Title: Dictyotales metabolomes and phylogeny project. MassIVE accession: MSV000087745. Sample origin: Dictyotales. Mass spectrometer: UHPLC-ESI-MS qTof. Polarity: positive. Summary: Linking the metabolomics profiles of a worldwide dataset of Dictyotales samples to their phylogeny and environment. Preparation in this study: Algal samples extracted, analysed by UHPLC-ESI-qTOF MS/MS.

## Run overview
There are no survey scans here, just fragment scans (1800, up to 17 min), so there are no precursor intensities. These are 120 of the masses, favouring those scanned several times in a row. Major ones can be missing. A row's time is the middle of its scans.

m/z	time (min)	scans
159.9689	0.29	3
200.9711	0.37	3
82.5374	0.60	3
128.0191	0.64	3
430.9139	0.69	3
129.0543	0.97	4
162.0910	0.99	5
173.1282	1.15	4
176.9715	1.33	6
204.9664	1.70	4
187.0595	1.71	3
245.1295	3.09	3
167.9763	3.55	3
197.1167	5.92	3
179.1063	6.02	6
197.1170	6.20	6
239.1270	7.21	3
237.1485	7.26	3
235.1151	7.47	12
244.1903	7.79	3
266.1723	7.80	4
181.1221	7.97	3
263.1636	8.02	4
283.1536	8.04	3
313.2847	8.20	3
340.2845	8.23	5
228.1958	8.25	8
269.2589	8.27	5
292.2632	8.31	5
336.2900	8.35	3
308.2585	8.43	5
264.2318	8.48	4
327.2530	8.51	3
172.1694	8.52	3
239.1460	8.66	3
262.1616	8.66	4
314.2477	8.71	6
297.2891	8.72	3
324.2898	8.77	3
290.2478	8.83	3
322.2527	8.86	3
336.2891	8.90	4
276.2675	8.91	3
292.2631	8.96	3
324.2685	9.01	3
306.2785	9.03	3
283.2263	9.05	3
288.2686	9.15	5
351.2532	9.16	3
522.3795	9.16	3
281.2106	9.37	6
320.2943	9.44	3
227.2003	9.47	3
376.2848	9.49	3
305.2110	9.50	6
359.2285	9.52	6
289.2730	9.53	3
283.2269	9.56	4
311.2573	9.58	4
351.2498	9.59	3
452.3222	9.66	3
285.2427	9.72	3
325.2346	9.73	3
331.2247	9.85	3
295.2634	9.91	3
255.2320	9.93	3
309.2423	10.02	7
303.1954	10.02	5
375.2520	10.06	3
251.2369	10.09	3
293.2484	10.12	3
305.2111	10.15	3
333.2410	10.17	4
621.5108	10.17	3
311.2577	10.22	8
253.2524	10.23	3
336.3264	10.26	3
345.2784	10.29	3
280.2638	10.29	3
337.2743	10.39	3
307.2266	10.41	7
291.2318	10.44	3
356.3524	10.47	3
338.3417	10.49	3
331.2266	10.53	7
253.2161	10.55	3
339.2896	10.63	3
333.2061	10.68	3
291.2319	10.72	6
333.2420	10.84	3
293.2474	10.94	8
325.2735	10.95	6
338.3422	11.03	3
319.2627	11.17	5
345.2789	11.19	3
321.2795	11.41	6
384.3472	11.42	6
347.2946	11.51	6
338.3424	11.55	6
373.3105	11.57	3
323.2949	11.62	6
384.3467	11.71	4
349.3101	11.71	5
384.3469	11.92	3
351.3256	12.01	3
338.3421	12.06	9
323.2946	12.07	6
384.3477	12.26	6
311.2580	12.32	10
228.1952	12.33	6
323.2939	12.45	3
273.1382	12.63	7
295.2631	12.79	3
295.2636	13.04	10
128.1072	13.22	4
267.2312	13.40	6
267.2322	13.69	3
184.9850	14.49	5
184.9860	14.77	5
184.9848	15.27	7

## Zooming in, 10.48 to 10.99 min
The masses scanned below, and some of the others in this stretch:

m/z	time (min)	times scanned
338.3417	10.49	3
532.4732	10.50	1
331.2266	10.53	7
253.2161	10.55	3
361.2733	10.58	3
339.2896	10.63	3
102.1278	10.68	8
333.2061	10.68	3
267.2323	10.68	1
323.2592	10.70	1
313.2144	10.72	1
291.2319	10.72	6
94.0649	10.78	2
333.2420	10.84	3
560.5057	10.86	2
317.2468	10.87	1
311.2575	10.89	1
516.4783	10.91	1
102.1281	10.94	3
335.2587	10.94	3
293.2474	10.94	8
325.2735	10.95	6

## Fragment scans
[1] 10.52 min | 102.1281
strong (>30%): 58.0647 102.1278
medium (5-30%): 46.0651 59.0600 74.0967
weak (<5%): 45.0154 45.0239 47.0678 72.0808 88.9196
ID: [M+H]+ of C6H15N, probably Triethylamine, CCN(CC)CC.
Candidates for C6H15N [M+H]+, with the chance of each:
Triethylamine, CCN(CC)CC, p=0.81
not listed, p=0.19
Annotated peaks:
46.0651 = C2H8N+ (C4H8 lost)
58.0647 = C3H8N+ (C3H8 lost)
72.0808 = C4H10N+ (C2H6 lost)
74.0967 = C4H12N+ (C2H4 lost)
102.1278 = precursor

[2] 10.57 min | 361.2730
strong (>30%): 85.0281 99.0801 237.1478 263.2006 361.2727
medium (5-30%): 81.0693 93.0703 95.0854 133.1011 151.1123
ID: Ion formula C23H37O3+; adduct and structure open.
Annotated peaks:
81.0693 = C6H9+
85.0281 = C4H5O2+
93.0703 = C7H9+
95.0854 = C7H11+
99.0801 = C6H11O+
133.1011 = C10H13+
151.1123 = C10H15O+
237.1478 = C14H21O3+
263.2006 = C17H27O2+ (C6H10O lost)
361.2727 = precursor

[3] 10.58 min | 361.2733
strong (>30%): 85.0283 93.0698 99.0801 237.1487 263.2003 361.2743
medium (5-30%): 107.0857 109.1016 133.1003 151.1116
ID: Ion formula C23H37O3+; adduct and structure open.
Annotated peaks:
85.0283 = C4H5O2+
93.0698 = C7H9+
99.0801 = C6H11O+
107.0857 = C8H11+
109.1016 = C8H13+
133.1003 = C10H13+
151.1116 = C10H15O+
237.1487 = C14H21O3+
263.2003 = C17H27O2+ (C6H10O lost)
361.2743 = precursor

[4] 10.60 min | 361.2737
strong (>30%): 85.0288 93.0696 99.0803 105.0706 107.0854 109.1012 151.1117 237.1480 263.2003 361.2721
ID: Ion formula C23H37O3+; adduct and structure open.
Annotated peaks:
85.0288 = C4H5O2+
93.0696 = C7H9+
99.0803 = C6H11O+
105.0706 = C8H9+
107.0854 = C8H11+
109.1012 = C8H13+
151.1117 = C10H15O+
237.1480 = C14H21O3+
263.2003 = C17H27O2+ (C6H10O lost)
361.2721 = precursor

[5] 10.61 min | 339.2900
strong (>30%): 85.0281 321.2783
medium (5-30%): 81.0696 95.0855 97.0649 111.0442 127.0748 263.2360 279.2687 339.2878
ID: Ion formula C21H39O3+; adduct and structure open.
Annotated peaks:
81.0696 = C6H9+
85.0281 = C4H5O2+
95.0855 = C7H11+
97.0649 = C6H9O+
111.0442 = C6H7O2+
127.0748 = C7H11O2+
263.2360 = C18H31O+ (C3H8O2 lost)
279.2687 = C19H35O+ (C2H4O2 lost)
321.2783 = C21H37O2+ (H2O lost)
339.2878 = precursor

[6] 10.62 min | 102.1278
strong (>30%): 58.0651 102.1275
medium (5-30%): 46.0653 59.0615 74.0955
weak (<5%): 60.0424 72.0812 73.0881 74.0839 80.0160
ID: Tentatively Triethylamine, CCN(CC)CC (C6H15N, [M+H]+). A better scan would help confirm this.
Candidates for C6H15N [M+H]+, with the chance of each:
Triethylamine, CCN(CC)CC, p=0.54
hexylamine, CCCCCCN, p=0.09
not listed, p=0.37
Annotated peaks:
46.0653 = C2H8N+ (C4H8 lost)
58.0651 = C3H8N+ (C3H8 lost)
72.0812 = C4H10N+ (C2H6 lost)
74.0955 = C4H12N+ (C2H4 lost)
102.1275 = precursor

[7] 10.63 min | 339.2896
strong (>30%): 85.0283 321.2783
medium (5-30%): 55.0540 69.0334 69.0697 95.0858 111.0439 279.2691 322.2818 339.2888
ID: Ion formula C21H39O3+; adduct and structure open.
Annotated peaks:
55.0540 = C4H7+
69.0334 = C4H5O+
69.0697 = C5H9+
85.0283 = C4H5O2+
95.0858 = C7H11+
111.0439 = C6H7O2+
279.2691 = C19H35O+ (C2H4O2 lost)
321.2783 = C21H37O2+ (H2O lost)
339.2888 = precursor

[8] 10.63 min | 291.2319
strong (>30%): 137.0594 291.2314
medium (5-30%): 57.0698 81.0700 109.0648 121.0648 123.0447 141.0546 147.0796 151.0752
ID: Ion C19H31O2+, likely [M+H]+ of C19H30O2; structure open.
Candidates for C19H30O2 [M+H]+, with the chance of each:
2-dodecyl-5-methylcyclohexa-2,5-diene-1,4-dione, CCCCCCCCCCCCC1=CC(=O)C(C)=CC1=O, p=0.26
1-(4-methoxyphenyl)dodecan-1-one, CCCCCCCCCCCC(=O)c1ccc(OC)cc1, p=0.15
1-(2-hydroxy-5-methylphenyl)dodecan-1-one, CCCCCCCCCCCC(=O)c1cc(C)ccc1O, p=0.09
1-(3-methoxyphenyl)dodecan-1-one, CCCCCCCCCCCC(=O)c1cccc(OC)c1, p=0.05
not listed, p=0.45
Annotated peaks:
57.0698 = C4H9+
81.0700 = C6H9+
109.0648 = C7H9O+
121.0648 = C8H9O+
123.0447 = C7H7O2+
137.0594 = C8H9O2+
147.0796 = C10H11O+
151.0752 = C9H11O2+
291.2314 = precursor

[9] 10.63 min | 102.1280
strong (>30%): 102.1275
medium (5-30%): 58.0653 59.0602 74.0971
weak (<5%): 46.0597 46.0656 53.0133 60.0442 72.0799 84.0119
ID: Tentatively Triethylamine, CCN(CC)CC (C6H15N, [M+H]+). A better scan would help confirm this.
Candidates for C6H15N [M+H]+, with the chance of each:
Triethylamine, CCN(CC)CC, p=0.54
hexylamine, CCCCCCN, p=0.09
not listed, p=0.37
Annotated peaks:
46.0656 = C2H8N+ (C4H8 lost)
58.0653 = C3H8N+ (C3H8 lost)
72.0799 = C4H10N+ (C2H6 lost)
74.0971 = C4H12N+ (C2H4 lost)
102.1275 = precursor

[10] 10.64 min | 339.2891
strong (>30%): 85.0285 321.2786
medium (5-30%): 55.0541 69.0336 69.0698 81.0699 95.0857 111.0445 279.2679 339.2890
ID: Ion formula C21H39O3+; adduct and structure open.
Annotated peaks:
55.0541 = C4H7+
69.0336 = C4H5O+
69.0698 = C5H9+
81.0699 = C6H9+
85.0285 = C4H5O2+
95.0857 = C7H11+
111.0445 = C6H7O2+
279.2679 = C19H35O+ (C2H4O2 lost)
321.2786 = C21H37O2+ (H2O lost)
339.2890 = precursor

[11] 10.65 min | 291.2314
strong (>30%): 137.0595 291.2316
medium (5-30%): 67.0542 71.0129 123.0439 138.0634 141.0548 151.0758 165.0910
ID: Ion formula C19H31O2+; adduct and structure open.
Annotated peaks:
67.0542 = C5H7+
71.0129 = C3H3O2+
123.0439 = C7H7O2+
137.0595 = C8H9O2+
151.0758 = C9H11O2+
165.0910 = C10H13O2+
291.2316 = precursor

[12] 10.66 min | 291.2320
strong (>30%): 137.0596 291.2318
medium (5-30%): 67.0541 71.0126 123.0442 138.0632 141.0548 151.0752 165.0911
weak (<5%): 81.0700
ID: Ion formula C19H31O2+; adduct and structure open.
Annotated peaks:
67.0541 = C5H7+
71.0126 = C3H3O2+
81.0700 = C6H9+
123.0442 = C7H7O2+
137.0596 = C8H9O2+
151.0752 = C9H11O2+
165.0911 = C10H13O2+
291.2318 = precursor

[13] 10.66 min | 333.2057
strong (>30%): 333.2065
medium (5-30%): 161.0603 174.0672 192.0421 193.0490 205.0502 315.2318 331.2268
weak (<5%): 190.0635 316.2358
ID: Ion C20H29O4+, likely [M+H]+ of C20H28O4; structure open.
Annotated peaks:
161.0603 = C10H9O2+
174.0672 = C11H10O2+•
190.0635 = C11H10O3+•
192.0421 = C10H8O4+•
193.0490 = C10H9O4+
205.0502 = C11H9O4+
333.2065 = precursor

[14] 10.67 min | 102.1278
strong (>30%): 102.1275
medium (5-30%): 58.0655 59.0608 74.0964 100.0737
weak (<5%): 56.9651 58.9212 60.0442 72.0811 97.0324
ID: Tentatively Triethylamine, CCN(CC)CC (C6H15N, [M+H]+). A better scan would help confirm this.
Candidates for C6H15N [M+H]+, with the chance of each:
Triethylamine, CCN(CC)CC, p=0.54
hexylamine, CCCCCCN, p=0.09
not listed, p=0.37
Annotated peaks:
58.0655 = C3H8N+ (C3H8 lost)
72.0811 = C4H10N+ (C2H6 lost)
74.0964 = C4H12N+ (C2H4 lost)
102.1275 = precursor

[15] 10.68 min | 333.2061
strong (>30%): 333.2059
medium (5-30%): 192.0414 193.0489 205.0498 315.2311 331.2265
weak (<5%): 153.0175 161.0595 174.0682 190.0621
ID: Ion C20H29O4+, likely [M+H]+ of C20H28O4; structure open.
Annotated peaks:
153.0175 = C7H5O4+
161.0595 = C10H9O2+
174.0682 = C11H10O2+•
190.0621 = C11H10O3+•
192.0414 = C10H8O4+•
193.0489 = C10H9O4+
205.0498 = C11H9O4+
333.2059 = precursor

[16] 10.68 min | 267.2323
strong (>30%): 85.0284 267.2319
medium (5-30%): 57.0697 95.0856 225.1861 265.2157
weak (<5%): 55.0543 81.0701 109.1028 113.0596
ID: Best ion formula, uncertain: C17H31O2+.
Candidates for C17H30O2 [M+H]+, with the chance of each:
Hydroprene, CCOC(=O)C=C(C)C=CCC(C)CCCC(C)C, p=0.46
not listed, p=0.54
Annotated peaks:
55.0543 = C4H7+
57.0697 = C4H9+
81.0701 = C6H9+
85.0284 = C4H5O2+
95.0856 = C7H11+
113.0596 = C6H9O2+
225.1861 = C14H25O2+ (C3H6 lost)
267.2319 = precursor

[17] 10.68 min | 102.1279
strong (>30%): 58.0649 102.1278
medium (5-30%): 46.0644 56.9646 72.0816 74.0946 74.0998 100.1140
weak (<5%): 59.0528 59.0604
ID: Tentatively Triethylamine, CCN(CC)CC (C6H15N, [M+H]+). Class: Organonitrogen compounds. A better scan would help confirm this.
Candidates for C6H15N [M+H]+, with the chance of each:
Triethylamine, CCN(CC)CC, p=0.54
hexylamine, CCCCCCN, p=0.09
not listed, p=0.37
Annotated peaks:
46.0644 = C2H8N+ (C4H8 lost)
58.0649 = C3H8N+ (C3H8 lost)
72.0816 = C4H10N+ (C2H6 lost)
102.1278 = precursor

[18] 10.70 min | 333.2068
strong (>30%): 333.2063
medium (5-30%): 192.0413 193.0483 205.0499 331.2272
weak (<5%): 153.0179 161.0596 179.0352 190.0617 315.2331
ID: Ion C20H29O4+, likely [M+H]+ of C20H28O4; structure open.
Annotated peaks:
153.0179 = C7H5O4+
161.0596 = C10H9O2+
190.0617 = C11H10O3+•
192.0413 = C10H8O4+•
205.0499 = C11H9O4+
333.2063 = precursor

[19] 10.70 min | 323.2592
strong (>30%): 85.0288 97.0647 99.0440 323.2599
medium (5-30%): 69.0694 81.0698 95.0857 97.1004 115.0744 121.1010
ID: Best ion formula, uncertain: C20H35O3+.
Annotated peaks:
69.0694 = C5H9+
81.0698 = C6H9+
85.0288 = C4H5O2+
95.0857 = C7H11+
97.0647 = C6H9O+
97.1004 = C7H13+
99.0440 = C5H7O2+
115.0744 = C6H11O2+
121.1010 = C9H13+
323.2599 = precursor

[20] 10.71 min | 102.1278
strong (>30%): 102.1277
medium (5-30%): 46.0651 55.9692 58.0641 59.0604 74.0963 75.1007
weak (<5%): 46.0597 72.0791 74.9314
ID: Ion formula C6H16N+; adduct and structure open. A better scan would help confirm this.

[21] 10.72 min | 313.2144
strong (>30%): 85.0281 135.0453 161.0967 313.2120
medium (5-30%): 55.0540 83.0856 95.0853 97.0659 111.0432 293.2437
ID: Appears at about the same time as scan 8, and the two masses fit one molecule, C19H30O2, as [M+H]+ there and [M+Na]+ here. So this ion is probably C19H30NaO2+.
Annotated peaks:
55.0540 = C4H7+
83.0856 = C6H11+
85.0281 = C4H5O2+
95.0853 = C7H11+
111.0432 = C6H7O2+
161.0967 = C11H13O+
313.2120 = precursor

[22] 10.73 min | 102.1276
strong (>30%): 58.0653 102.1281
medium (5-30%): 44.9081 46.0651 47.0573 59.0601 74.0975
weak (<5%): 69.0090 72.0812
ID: Tentatively Triethylamine, CCN(CC)CC (C6H15N, [M+H]+). Class: Organonitrogen compounds. A better scan would help confirm this.
Candidates for C6H15N [M+H]+, with the chance of each:
Triethylamine, CCN(CC)CC, p=0.63
not listed, p=0.37
Annotated peaks:
46.0651 = C2H8N+ (C4H8 lost)
58.0653 = C3H8N+ (C3H8 lost)
72.0812 = C4H10N+ (C2H6 lost)
102.1281 = precursor

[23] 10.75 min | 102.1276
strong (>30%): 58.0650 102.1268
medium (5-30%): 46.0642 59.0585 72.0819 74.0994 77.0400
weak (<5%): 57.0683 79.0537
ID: Tentatively Triethylamine, CCN(CC)CC (C6H15N, [M+H]+). A better scan would help confirm this.
Candidates for C6H15N [M+H]+, with the chance of each:
Triethylamine, CCN(CC)CC, p=0.63
not listed, p=0.37
Annotated peaks:
46.0642 = C2H8N+ (C4H8 lost)
58.0650 = C3H8N+ (C3H8 lost)
102.1268 = precursor

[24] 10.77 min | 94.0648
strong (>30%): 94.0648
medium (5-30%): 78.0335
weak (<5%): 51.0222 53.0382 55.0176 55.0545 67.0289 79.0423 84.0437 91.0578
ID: Ion formula C6H8N+; adduct and structure open.
Annotated peaks:
51.0222 = C4H3+ (C2H5N lost)
53.0382 = C4H5+ (C2H3N lost)
55.0545 = C4H7+ (C2HN lost)
78.0335 = C5H4N+ (CH4 lost)
79.0423 = C5H5N+•
94.0648 = precursor

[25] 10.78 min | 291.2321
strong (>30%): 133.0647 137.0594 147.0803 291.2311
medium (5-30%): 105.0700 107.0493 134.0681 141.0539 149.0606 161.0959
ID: Ion C19H31O2+, likely [M+H]+ of C19H30O2; structure open.
Candidates for C19H30O2 [M+H]+, with the chance of each:
1-(2-hydroxy-6-undecylphenyl)ethanone, CCCCCCCCCCCc1cccc(O)c1C(C)=O, p=0.13
not listed, p=0.87
Annotated peaks:
105.0700 = C8H9+
107.0493 = C7H7O+
133.0647 = C9H9O+
137.0594 = C8H9O2+
147.0803 = C10H11O+
149.0606 = C9H9O2+
161.0959 = C11H13O+
291.2311 = precursor

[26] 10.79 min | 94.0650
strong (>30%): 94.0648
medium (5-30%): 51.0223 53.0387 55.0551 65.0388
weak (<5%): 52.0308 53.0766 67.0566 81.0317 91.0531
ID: Ion formula C6H8N+; adduct and structure open.
Annotated peaks:
51.0223 = C4H3+ (C2H5N lost)
53.0387 = C4H5+ (C2H3N lost)
55.0551 = C4H7+ (C2HN lost)
65.0388 = C5H5+ (CH3N lost)
94.0648 = precursor

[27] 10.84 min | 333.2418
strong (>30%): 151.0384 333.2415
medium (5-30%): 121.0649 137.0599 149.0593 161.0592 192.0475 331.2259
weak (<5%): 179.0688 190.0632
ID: Ion formula C21H33O3+; adduct and structure open.
Annotated peaks:
121.0649 = C8H9O+
137.0599 = C8H9O2+
149.0593 = C9H9O2+
151.0384 = C8H7O3+
161.0592 = C10H9O2+
333.2415 = precursor

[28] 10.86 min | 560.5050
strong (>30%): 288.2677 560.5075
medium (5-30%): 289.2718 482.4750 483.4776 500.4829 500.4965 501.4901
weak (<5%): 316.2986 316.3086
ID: Precursor loses C2H4O2 to 500.4829. Candidate ion formulas, none certain: C36H66NO3+, score 0.24.

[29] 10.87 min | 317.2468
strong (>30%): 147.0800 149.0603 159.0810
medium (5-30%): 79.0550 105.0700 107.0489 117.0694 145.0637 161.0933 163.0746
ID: Ion formula C21H33O2+; adduct and structure open.
Annotated peaks:
79.0550 = C6H7+
105.0700 = C8H9+
107.0489 = C7H7O+
117.0694 = C9H9+
147.0800 = C10H11O+
149.0603 = C9H9O2+
159.0810 = C11H11O+
163.0746 = C10H11O2+

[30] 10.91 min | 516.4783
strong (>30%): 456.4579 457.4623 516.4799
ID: Precursor loses C2H4O2 to 456.4579. Candidate ion formulas, none certain: C34H62NO2+, score 0.62. Top candidate: [M+H]+ of C34H61NO2.

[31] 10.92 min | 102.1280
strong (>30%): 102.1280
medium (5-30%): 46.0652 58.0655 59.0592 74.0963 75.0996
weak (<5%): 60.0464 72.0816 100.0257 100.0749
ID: Tentatively Triethylamine, CCN(CC)CC (C6H15N, [M+H]+). Class: Organonitrogen compounds. A better scan would help confirm this.
Candidates for C6H15N [M+H]+, with the chance of each:
Triethylamine, CCN(CC)CC, p=0.62
not listed, p=0.38
Annotated peaks:
46.0652 = C2H8N+ (C4H8 lost)
58.0655 = C3H8N+ (C3H8 lost)
72.0816 = C4H10N+ (C2H6 lost)
74.0963 = C4H12N+ (C2H4 lost)
102.1280 = precursor

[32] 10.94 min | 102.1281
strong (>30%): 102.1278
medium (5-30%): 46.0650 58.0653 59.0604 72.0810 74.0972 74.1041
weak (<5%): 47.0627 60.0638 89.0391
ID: Tentatively Triethylamine, CCN(CC)CC (C6H15N, [M+H]+). Class: Organonitrogen compounds. A better scan would help confirm this.
Candidates for C6H15N [M+H]+, with the chance of each:
Triethylamine, CCN(CC)CC, p=0.61
not listed, p=0.39
Annotated peaks:
46.0650 = C2H8N+ (C4H8 lost)
58.0653 = C3H8N+ (C3H8 lost)
72.0810 = C4H10N+ (C2H6 lost)
74.0972 = C4H12N+ (C2H4 lost)
102.1278 = precursor

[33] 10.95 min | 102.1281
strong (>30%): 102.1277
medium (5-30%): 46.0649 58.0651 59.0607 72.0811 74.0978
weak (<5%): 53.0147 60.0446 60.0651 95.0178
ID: Tentatively Triethylamine, CCN(CC)CC (C6H15N, [M+H]+). Class: Organonitrogen compounds. A better scan would help confirm this.
Candidates for C6H15N [M+H]+, with the chance of each:
Triethylamine, CCN(CC)CC, p=0.60
not listed, p=0.40
Annotated peaks:
46.0649 = C2H8N+ (C4H8 lost)
58.0651 = C3H8N+ (C3H8 lost)
72.0811 = C4H10N+ (C2H6 lost)
102.1277 = precursor

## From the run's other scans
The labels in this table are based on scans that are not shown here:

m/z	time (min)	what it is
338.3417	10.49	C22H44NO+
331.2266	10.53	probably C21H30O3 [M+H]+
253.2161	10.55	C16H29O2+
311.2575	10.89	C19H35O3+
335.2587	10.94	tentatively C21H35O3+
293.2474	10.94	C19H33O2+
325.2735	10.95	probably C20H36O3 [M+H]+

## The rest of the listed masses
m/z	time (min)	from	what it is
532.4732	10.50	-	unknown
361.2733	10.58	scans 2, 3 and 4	C23H37O3+
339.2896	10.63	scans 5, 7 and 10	C21H39O3+
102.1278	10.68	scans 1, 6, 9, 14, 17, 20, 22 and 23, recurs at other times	likely Triethylamine, C6H15N [M+H]+, usually a lab contaminant (perhaps background, or a peak's tail)
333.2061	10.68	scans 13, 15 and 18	probably C20H28O4 [M+H]+
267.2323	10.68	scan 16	tentatively C17H31O2+
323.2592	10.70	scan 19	tentatively C20H35O3+
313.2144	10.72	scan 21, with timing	probably [M+Na]+ of the molecule that gives 291.2319 (C19H30O2)
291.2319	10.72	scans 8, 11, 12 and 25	probably C19H30O2 [M+H]+
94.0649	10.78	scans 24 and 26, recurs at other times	C6H8N+ (perhaps background, or a peak's tail)
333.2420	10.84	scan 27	C21H33O3+
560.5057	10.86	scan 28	unknown
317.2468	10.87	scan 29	C21H33O2+
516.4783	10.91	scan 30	unknown
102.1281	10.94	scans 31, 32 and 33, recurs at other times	tentatively Triethylamine, C6H15N [M+H]+, usually a lab contaminant (perhaps background, or a peak's tail)

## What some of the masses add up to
- At 10.72 min, 2 masses probably come from one molecule, C19H30O2: 291.2319 [M+H]+ and 313.2144 [M+Na]+.